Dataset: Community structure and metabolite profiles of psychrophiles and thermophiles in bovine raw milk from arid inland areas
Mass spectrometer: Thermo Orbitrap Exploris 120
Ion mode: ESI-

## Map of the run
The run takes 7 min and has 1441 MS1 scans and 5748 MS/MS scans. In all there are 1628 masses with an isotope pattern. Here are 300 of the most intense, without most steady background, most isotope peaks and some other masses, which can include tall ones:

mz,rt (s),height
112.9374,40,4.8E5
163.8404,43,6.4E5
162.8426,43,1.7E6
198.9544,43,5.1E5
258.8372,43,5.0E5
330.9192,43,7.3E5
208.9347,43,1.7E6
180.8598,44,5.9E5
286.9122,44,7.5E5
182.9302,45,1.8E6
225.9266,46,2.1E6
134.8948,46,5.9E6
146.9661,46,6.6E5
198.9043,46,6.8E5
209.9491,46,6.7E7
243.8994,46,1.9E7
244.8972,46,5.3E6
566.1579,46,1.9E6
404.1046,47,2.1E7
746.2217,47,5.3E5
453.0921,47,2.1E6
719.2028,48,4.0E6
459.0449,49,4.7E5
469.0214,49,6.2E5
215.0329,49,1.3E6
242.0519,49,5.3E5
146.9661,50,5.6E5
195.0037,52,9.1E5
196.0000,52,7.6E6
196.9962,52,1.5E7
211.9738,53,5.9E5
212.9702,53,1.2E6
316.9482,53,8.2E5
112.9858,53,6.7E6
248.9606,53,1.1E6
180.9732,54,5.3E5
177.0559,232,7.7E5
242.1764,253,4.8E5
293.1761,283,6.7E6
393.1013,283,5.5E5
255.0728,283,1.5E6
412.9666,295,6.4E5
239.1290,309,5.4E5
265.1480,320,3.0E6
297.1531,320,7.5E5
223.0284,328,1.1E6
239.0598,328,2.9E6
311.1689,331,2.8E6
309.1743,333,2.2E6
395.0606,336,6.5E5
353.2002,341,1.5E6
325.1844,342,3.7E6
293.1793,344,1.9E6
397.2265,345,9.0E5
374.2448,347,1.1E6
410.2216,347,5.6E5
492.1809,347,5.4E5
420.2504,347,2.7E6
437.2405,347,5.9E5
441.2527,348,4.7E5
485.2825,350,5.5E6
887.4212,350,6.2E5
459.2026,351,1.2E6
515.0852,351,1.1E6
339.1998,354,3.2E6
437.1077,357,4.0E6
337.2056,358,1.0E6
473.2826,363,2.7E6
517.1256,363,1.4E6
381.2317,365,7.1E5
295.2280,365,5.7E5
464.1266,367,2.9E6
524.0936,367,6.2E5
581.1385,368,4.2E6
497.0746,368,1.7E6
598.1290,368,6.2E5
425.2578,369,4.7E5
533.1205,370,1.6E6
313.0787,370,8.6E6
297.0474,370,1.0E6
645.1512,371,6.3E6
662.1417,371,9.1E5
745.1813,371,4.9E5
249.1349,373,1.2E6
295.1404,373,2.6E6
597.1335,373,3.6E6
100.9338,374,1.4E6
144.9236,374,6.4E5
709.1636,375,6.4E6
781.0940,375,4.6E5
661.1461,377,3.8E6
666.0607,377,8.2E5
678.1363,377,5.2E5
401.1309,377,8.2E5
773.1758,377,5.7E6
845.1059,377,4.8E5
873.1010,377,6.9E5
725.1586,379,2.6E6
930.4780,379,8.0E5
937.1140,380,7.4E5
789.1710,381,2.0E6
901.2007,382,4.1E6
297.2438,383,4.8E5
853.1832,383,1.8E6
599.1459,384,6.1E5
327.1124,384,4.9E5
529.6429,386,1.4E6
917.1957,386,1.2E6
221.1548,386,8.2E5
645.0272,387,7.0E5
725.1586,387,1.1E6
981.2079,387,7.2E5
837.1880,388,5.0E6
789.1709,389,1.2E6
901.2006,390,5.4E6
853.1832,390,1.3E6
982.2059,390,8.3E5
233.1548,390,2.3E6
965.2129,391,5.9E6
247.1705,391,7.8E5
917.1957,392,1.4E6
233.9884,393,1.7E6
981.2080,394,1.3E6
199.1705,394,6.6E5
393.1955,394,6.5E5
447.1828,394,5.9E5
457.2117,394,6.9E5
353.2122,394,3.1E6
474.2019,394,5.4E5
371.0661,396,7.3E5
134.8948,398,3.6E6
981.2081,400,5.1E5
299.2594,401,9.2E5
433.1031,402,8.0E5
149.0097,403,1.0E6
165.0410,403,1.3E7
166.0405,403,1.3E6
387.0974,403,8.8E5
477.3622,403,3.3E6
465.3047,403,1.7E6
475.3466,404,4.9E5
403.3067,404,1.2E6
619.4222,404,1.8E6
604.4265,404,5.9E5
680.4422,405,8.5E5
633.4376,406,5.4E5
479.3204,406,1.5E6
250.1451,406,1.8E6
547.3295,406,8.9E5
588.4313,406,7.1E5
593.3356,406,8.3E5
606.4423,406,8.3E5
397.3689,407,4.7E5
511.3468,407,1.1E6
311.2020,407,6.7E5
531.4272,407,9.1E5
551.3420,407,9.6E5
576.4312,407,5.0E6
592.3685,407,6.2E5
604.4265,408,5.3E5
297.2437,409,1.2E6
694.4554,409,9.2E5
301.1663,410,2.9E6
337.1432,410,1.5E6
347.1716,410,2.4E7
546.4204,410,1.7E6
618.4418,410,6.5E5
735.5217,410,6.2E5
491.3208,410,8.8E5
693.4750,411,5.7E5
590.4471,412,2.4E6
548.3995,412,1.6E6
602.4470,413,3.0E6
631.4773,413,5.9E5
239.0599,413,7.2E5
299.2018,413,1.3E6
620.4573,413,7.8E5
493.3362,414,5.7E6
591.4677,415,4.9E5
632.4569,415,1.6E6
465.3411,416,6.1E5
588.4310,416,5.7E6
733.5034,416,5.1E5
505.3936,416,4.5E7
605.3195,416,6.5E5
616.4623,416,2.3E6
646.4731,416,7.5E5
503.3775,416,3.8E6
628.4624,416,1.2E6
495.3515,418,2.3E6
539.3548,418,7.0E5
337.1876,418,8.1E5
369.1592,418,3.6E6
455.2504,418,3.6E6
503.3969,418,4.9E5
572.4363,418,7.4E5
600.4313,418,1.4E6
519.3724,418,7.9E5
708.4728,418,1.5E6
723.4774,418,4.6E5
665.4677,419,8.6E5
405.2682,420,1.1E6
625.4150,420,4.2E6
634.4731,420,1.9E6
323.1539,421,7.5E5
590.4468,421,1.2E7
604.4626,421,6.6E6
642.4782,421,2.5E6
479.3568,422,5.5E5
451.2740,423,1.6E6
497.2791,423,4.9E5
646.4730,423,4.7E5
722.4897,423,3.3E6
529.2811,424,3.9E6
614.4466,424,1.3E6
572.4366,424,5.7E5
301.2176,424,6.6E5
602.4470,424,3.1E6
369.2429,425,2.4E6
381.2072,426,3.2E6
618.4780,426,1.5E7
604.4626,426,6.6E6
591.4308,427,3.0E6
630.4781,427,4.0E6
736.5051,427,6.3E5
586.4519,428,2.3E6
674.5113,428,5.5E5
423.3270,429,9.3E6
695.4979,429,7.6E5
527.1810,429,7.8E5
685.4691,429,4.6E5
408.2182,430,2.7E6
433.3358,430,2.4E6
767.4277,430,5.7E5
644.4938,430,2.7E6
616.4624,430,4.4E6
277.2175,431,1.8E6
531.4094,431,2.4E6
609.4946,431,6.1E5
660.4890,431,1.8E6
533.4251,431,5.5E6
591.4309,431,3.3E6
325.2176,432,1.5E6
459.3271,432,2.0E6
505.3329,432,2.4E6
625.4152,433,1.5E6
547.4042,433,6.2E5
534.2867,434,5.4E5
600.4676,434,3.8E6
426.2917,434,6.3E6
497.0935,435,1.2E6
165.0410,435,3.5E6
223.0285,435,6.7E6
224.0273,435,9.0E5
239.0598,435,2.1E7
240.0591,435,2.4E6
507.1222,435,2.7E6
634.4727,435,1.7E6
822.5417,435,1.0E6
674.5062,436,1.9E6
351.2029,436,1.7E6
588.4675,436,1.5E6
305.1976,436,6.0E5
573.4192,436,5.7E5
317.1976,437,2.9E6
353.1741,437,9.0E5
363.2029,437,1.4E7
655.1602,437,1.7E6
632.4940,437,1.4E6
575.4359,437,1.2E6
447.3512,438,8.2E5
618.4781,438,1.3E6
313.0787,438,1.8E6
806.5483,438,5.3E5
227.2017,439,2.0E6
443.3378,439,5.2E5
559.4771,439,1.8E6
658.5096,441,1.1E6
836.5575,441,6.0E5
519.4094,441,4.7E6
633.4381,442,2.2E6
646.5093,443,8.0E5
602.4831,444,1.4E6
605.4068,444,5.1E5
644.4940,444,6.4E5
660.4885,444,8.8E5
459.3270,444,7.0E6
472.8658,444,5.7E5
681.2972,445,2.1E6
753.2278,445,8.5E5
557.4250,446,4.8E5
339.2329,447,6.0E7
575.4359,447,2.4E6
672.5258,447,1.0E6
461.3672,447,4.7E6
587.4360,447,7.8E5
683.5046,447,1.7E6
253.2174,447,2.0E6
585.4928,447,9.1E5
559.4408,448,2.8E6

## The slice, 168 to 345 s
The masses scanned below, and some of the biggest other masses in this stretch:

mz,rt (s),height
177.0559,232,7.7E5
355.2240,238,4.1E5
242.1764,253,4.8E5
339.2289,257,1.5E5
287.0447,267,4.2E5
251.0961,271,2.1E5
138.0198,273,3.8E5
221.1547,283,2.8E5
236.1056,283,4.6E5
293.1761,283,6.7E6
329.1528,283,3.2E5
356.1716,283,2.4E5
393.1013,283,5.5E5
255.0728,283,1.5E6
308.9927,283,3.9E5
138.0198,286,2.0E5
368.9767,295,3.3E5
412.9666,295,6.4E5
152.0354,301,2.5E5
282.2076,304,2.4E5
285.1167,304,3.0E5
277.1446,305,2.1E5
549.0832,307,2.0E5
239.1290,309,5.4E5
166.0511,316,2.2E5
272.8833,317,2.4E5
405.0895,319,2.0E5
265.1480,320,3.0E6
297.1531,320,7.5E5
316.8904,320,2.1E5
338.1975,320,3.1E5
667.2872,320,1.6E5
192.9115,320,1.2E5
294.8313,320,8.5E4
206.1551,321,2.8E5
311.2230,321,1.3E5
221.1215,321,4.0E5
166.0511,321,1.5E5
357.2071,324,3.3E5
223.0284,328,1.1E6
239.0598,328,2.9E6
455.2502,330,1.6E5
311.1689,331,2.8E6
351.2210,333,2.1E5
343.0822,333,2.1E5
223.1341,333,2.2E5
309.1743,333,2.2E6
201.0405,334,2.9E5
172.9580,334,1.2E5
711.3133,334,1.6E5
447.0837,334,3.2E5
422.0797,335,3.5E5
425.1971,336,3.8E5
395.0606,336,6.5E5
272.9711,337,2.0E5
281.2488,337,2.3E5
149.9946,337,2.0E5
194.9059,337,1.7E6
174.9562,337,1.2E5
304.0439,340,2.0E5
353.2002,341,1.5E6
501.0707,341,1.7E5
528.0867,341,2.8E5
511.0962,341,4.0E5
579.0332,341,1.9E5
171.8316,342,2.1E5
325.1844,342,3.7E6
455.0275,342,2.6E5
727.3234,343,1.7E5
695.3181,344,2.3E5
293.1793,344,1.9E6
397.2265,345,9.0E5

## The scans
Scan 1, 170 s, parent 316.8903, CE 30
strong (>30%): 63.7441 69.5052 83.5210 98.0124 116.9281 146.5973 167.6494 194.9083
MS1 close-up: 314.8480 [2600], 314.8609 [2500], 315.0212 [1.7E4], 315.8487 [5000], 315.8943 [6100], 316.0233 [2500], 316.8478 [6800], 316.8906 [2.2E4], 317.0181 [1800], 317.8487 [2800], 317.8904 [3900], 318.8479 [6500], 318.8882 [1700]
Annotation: Reads as inorganic or metal-containing ion. (p = 0.80)

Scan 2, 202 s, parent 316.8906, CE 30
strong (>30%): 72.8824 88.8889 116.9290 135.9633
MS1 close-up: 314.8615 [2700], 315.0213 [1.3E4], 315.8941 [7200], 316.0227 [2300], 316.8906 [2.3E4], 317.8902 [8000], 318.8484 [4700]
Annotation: Reads as inorganic or metal-containing ion. (p = 0.65)

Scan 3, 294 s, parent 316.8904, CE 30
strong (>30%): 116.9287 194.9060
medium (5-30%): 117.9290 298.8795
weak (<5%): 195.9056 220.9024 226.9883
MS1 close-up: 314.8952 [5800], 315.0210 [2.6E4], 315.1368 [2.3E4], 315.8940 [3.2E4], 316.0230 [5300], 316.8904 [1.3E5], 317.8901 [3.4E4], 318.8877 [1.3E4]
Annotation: Reads as inorganic or metal-containing ion. (p = 0.80)

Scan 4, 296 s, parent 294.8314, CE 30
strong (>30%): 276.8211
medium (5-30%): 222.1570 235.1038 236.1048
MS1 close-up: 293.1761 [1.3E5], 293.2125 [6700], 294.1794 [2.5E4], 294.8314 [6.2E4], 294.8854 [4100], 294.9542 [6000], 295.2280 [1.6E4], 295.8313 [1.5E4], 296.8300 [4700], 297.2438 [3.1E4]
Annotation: Reads as inorganic or metal-containing ion. A better scan would help confirm this. (p = 0.78)

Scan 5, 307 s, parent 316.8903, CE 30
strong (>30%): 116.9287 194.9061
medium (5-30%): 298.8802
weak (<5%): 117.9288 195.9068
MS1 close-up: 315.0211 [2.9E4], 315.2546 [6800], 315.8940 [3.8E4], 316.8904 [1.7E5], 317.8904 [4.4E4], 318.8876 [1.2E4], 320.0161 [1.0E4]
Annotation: Reads as inorganic or metal-containing ion. (p = 0.80)

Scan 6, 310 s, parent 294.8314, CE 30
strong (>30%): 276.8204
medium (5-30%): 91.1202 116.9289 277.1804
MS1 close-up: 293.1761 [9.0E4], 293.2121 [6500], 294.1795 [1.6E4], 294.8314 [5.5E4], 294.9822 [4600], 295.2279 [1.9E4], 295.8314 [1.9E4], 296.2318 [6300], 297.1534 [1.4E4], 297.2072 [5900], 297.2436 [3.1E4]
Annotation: Reads as inorganic or metal-containing ion. (p = 0.65)

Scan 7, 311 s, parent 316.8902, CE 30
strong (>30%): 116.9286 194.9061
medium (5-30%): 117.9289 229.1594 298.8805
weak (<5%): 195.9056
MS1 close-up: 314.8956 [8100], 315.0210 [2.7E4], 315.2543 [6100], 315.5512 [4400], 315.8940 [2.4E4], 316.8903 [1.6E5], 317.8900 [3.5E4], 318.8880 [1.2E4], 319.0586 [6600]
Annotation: Reads as inorganic or metal-containing ion. (p = 0.80)

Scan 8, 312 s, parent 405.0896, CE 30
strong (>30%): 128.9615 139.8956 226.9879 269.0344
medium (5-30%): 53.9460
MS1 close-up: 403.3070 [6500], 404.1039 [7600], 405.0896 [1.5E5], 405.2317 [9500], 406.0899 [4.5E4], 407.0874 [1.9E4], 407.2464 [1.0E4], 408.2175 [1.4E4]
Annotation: Reads as inorganic or metal-containing ion. (p = 0.65)

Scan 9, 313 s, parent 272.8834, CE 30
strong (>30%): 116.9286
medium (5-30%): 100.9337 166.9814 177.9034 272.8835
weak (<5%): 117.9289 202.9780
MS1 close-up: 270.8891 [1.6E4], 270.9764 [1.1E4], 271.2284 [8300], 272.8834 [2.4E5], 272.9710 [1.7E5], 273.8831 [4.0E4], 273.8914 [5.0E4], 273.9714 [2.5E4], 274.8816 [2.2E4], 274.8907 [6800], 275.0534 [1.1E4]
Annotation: Reads as inorganic or metal-containing ion. (p = 0.80)

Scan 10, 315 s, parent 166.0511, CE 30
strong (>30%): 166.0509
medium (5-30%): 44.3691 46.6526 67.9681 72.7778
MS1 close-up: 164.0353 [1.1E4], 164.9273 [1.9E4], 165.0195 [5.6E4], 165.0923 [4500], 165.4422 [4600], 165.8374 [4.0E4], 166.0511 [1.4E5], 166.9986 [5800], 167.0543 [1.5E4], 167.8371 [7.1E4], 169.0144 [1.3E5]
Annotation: Composition C8H8NO3-; not identified further. A better scan would help confirm this.

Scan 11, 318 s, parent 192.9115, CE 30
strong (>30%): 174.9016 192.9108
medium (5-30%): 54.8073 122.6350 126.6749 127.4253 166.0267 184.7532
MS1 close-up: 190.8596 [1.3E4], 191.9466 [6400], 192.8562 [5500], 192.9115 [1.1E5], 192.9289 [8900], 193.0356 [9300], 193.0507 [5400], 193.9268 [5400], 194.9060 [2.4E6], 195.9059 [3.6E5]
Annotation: Reads as inorganic or metal-containing ion. A better scan would help confirm this. (p = 0.78)

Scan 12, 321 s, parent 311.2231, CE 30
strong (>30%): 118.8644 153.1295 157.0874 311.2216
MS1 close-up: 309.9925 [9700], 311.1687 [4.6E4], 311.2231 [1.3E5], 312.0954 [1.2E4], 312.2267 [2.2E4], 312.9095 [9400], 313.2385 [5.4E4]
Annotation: Composition C18H31O4-; not identified further. (p = 0.96).
Peaks: 153.1295 C10H17O- loss of C8H14O3; 157.0874 C8H13O3- loss of C10H18O; 311.2216 C18H31O4- precursor

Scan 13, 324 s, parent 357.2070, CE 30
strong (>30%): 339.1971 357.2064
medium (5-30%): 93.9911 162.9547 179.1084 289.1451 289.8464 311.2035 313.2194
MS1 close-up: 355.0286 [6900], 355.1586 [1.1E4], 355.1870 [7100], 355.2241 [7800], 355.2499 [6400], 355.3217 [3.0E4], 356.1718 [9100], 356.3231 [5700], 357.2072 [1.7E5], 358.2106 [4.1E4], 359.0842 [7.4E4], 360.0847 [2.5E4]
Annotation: Composition C22H29O4-; not identified further. (p = 1.00).
Peaks: 179.1084 C11H15O2- loss of C11H14O2; 289.1451 C17H21O4- loss of C5H8; 311.2035 C21H27O2- loss of CH2O2; 313.2194 C21H29O2- loss of CO2; 339.1971 C22H27O3- loss of H2O; 357.2064 C22H29O4- precursor

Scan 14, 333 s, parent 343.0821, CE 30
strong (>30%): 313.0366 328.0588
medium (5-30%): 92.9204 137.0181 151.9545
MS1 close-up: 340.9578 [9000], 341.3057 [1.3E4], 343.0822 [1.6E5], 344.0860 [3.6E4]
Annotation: Ion formula probably C18H15O7-. (p = 0.54).
Possible structures for C18H16O7 [M-H]- (probability): 34% Cirsilineol, COc1cc(-c2cc(=O)c3c(O)c(OC)c(OC)cc3o2)ccc1O; 66% not listed
Peaks: 313.0366 C16H9O7- loss of C2H6; 328.0588 C17H12O7-•

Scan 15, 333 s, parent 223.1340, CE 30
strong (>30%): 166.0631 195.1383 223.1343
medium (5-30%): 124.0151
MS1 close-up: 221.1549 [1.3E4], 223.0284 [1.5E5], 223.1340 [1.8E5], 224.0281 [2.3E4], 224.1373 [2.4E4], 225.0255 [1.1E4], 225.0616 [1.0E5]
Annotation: Composition C13H19O3-; not identified further. A better scan would help confirm this.

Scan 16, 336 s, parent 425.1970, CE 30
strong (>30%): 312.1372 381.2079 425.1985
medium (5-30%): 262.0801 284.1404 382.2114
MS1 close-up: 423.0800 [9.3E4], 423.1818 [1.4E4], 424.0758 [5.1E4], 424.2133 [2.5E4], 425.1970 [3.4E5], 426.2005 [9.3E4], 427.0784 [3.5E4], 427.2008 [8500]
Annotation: C25H29O6-; most likely C25H30O6 as [M-H]-. No structure assigned. (p = 0.98).
Peaks: 312.1372 C19H20O4-•; 381.2079 C24H29O4- loss of CO2; 425.1985 C25H29O6- precursor

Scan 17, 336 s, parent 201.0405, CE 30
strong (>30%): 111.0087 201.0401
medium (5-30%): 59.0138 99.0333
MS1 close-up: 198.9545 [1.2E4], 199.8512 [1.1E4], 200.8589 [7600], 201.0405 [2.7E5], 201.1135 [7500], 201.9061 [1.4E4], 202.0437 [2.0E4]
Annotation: Ion formula probably C8H9O6-. (p = 0.83).
Possible structures for C8H10O6 [M-H]- (probability): 24% [5-(2-hydroxyethyl)-2-oxo-1,3-dioxol-4-yl]methyl acetate, CC(=O)OCc1oc(=O)oc1CCO; 8% 2-[2-(2-ethoxy-2-oxoethyl)-3-oxooxiran-2-yl]acetic acid, CCOC(=O)CC1(CC(=O)O)OC1=O; 6% 2-(1,2-dihydroxypropyl)-1,3-dioxepine-4,7-dione, CC(O)C(O)C1OC(=O)C=CC(=O)O1; 62% not listed
Peaks: 59.0138 C2H3O2- loss of C6H6O4; 111.0087 C5H3O3- loss of C3H6O3; 201.0401 C8H9O6- precursor

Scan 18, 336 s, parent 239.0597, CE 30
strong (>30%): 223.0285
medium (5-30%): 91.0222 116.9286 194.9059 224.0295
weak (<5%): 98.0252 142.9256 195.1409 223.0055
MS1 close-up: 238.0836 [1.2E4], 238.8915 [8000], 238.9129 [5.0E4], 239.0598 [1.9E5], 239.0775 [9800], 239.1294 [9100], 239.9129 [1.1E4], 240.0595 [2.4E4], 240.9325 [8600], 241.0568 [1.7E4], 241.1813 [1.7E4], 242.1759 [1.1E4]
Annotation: Ranked ion formulas (unconfirmed): C8H15O6S-, score 0.26.

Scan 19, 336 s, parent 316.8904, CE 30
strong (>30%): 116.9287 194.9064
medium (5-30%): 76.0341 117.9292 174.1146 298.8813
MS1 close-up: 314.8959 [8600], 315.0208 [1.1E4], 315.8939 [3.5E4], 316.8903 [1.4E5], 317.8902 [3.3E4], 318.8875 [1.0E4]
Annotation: Reads as inorganic or metal-containing ion. (p = 0.80)

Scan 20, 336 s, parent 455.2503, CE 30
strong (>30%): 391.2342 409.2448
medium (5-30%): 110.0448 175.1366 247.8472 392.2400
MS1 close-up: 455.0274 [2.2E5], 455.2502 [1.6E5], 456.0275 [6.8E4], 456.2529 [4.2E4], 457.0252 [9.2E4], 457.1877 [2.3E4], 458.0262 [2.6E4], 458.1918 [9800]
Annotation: Losses from the precursor: CH2O2 to 409.2448, CH2O2 + H2O to 391.2342. The spectrum may be mixed.

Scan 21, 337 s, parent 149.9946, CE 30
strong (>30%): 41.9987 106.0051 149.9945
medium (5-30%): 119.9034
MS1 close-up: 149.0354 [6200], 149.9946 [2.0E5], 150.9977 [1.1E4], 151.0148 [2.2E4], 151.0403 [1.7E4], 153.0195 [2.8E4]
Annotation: C5N3O3-; most likely C5HN3O3 as [M-H]-. No structure assigned.

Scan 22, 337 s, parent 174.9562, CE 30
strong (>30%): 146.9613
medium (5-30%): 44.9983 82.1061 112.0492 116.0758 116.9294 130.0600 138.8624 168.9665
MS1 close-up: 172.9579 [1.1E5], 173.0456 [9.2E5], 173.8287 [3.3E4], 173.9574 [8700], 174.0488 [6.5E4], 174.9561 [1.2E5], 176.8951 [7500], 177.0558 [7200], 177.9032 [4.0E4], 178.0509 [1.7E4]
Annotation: Reads as inorganic or metal-containing ion. A better scan would help confirm this. (p = 0.78)

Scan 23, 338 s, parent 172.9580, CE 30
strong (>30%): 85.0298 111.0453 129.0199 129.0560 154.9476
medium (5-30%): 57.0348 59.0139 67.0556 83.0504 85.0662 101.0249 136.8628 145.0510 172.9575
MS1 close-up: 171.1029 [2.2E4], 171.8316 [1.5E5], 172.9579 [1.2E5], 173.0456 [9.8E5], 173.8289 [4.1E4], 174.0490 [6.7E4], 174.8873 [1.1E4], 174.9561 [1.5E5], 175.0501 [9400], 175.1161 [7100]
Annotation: Losses from the precursor: H2O to 154.9476. The spectrum may be mixed.

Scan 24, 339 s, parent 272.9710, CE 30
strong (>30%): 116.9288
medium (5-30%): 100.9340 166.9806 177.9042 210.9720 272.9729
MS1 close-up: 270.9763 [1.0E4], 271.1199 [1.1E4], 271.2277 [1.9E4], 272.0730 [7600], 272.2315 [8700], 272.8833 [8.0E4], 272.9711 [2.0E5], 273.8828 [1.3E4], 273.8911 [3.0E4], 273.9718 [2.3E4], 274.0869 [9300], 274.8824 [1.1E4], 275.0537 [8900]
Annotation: Reads as inorganic or metal-containing ion. (p = 0.80)

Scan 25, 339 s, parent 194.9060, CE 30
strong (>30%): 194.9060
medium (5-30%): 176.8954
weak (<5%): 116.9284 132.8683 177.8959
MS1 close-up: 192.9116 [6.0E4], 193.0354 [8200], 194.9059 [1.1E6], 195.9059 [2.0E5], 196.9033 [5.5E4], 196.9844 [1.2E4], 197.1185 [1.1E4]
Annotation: Reads as inorganic or metal-containing ion. (p = 0.80)

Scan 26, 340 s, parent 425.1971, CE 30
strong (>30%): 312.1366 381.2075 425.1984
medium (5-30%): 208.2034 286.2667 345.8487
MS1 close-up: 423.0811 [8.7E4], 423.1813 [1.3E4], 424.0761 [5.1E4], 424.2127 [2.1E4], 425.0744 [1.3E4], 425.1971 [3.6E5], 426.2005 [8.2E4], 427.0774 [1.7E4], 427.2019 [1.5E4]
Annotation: Ion formula probably C25H29O6-. (p = 0.81).
Peaks: 312.1366 C19H20O4-•; 381.2075 C24H29O4- loss of CO2; 425.1984 C25H29O6- precursor

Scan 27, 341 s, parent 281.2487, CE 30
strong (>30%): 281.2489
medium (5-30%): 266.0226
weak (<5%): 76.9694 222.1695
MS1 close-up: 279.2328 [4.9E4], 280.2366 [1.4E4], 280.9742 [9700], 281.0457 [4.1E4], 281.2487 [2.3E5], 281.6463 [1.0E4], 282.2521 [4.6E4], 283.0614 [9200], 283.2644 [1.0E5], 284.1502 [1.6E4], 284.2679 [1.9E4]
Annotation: Ion formula probably C18H33O2-. May be an in-source fragment.

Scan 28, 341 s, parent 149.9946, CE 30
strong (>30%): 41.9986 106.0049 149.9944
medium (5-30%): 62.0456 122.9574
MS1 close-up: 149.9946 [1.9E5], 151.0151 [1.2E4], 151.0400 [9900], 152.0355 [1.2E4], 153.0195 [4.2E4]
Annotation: Ion formula probably C5N3O3-.

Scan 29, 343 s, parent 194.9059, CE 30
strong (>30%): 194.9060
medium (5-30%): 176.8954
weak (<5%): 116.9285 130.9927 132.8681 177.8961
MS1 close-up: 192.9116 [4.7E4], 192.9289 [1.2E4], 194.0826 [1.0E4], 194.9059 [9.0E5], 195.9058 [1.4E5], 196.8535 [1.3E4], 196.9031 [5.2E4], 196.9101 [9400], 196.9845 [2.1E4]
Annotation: Reads as inorganic or metal-containing ion. (p = 0.80)

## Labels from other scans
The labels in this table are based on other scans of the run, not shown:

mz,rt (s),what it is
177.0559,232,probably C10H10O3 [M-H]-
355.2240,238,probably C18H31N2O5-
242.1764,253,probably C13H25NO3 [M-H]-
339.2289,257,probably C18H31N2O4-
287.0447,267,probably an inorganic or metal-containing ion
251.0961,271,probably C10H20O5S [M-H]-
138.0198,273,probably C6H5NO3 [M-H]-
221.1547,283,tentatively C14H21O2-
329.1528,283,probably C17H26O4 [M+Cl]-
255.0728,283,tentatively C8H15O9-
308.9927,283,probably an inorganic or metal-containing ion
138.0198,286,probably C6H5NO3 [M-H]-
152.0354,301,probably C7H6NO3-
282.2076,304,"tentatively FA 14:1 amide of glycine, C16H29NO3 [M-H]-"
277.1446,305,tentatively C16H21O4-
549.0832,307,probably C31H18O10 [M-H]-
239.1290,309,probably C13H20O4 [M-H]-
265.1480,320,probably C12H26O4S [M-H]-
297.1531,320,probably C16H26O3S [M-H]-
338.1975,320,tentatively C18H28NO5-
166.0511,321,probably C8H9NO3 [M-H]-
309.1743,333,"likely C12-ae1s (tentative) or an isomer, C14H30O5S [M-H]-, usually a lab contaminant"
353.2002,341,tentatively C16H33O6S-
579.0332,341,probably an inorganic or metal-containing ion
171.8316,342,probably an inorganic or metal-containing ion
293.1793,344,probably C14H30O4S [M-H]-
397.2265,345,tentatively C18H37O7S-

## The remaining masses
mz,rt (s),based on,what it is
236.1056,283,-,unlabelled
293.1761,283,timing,probably [M-H]- of the molecule that gives 329.1528 (C17H26O4)
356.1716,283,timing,probably [M+NO3]- of the molecule that gives 329.1528 (C17H26O4)
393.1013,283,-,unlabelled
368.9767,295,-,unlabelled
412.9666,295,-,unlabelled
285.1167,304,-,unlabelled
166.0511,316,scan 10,probably C8H8NO3-
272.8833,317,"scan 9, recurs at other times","probably an inorganic or metal-containing ion (perhaps background, or a peak's tail)"
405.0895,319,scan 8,probably an inorganic or metal-containing ion
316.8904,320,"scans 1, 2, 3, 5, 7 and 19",probably an inorganic or metal-containing ion
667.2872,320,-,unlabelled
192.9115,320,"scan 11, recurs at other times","probably an inorganic or metal-containing ion (perhaps background, or a peak's tail)"
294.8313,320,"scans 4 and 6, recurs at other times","probably an inorganic or metal-containing ion (perhaps background, or a peak's tail)"
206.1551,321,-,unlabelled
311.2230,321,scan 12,C18H31O4-
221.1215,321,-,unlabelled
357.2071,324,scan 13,C22H29O4-
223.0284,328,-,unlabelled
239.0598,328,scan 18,unlabelled
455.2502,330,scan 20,unlabelled
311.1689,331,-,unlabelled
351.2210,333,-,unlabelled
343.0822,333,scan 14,tentatively C18H15O7-
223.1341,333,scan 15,probably C13H19O3-
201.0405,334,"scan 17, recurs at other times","tentatively C8H9O6- (perhaps background, or a peak's tail)"
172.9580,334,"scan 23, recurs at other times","unlabelled (perhaps background, or a peak's tail)"
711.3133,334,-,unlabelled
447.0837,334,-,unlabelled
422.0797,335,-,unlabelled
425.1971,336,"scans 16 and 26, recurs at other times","probably C25H30O6 [M-H]- (perhaps background, or a peak's tail)"
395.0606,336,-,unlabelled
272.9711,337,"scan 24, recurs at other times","probably an inorganic or metal-containing ion (perhaps background, or a peak's tail)"
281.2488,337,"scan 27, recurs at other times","tentatively C18H33O2- (perhaps background, or a peak's tail)"
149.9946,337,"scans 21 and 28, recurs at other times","probably C5HN3O3 [M-H]- (perhaps background, or a peak's tail)"
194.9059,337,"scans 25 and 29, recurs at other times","probably an inorganic or metal-containing ion (perhaps background, or a peak's tail)"
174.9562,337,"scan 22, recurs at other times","probably an inorganic or metal-containing ion (perhaps background, or a peak's tail)"
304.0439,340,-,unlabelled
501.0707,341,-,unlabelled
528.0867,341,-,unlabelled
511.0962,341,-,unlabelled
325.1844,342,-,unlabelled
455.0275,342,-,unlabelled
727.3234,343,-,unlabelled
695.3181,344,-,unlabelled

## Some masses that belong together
- At 283 s, 3 masses probably come from one molecule, C17H26O4: 329.1528 [M+Cl]-, 293.1761 [M-H]- and 356.1716 [M+NO3]-.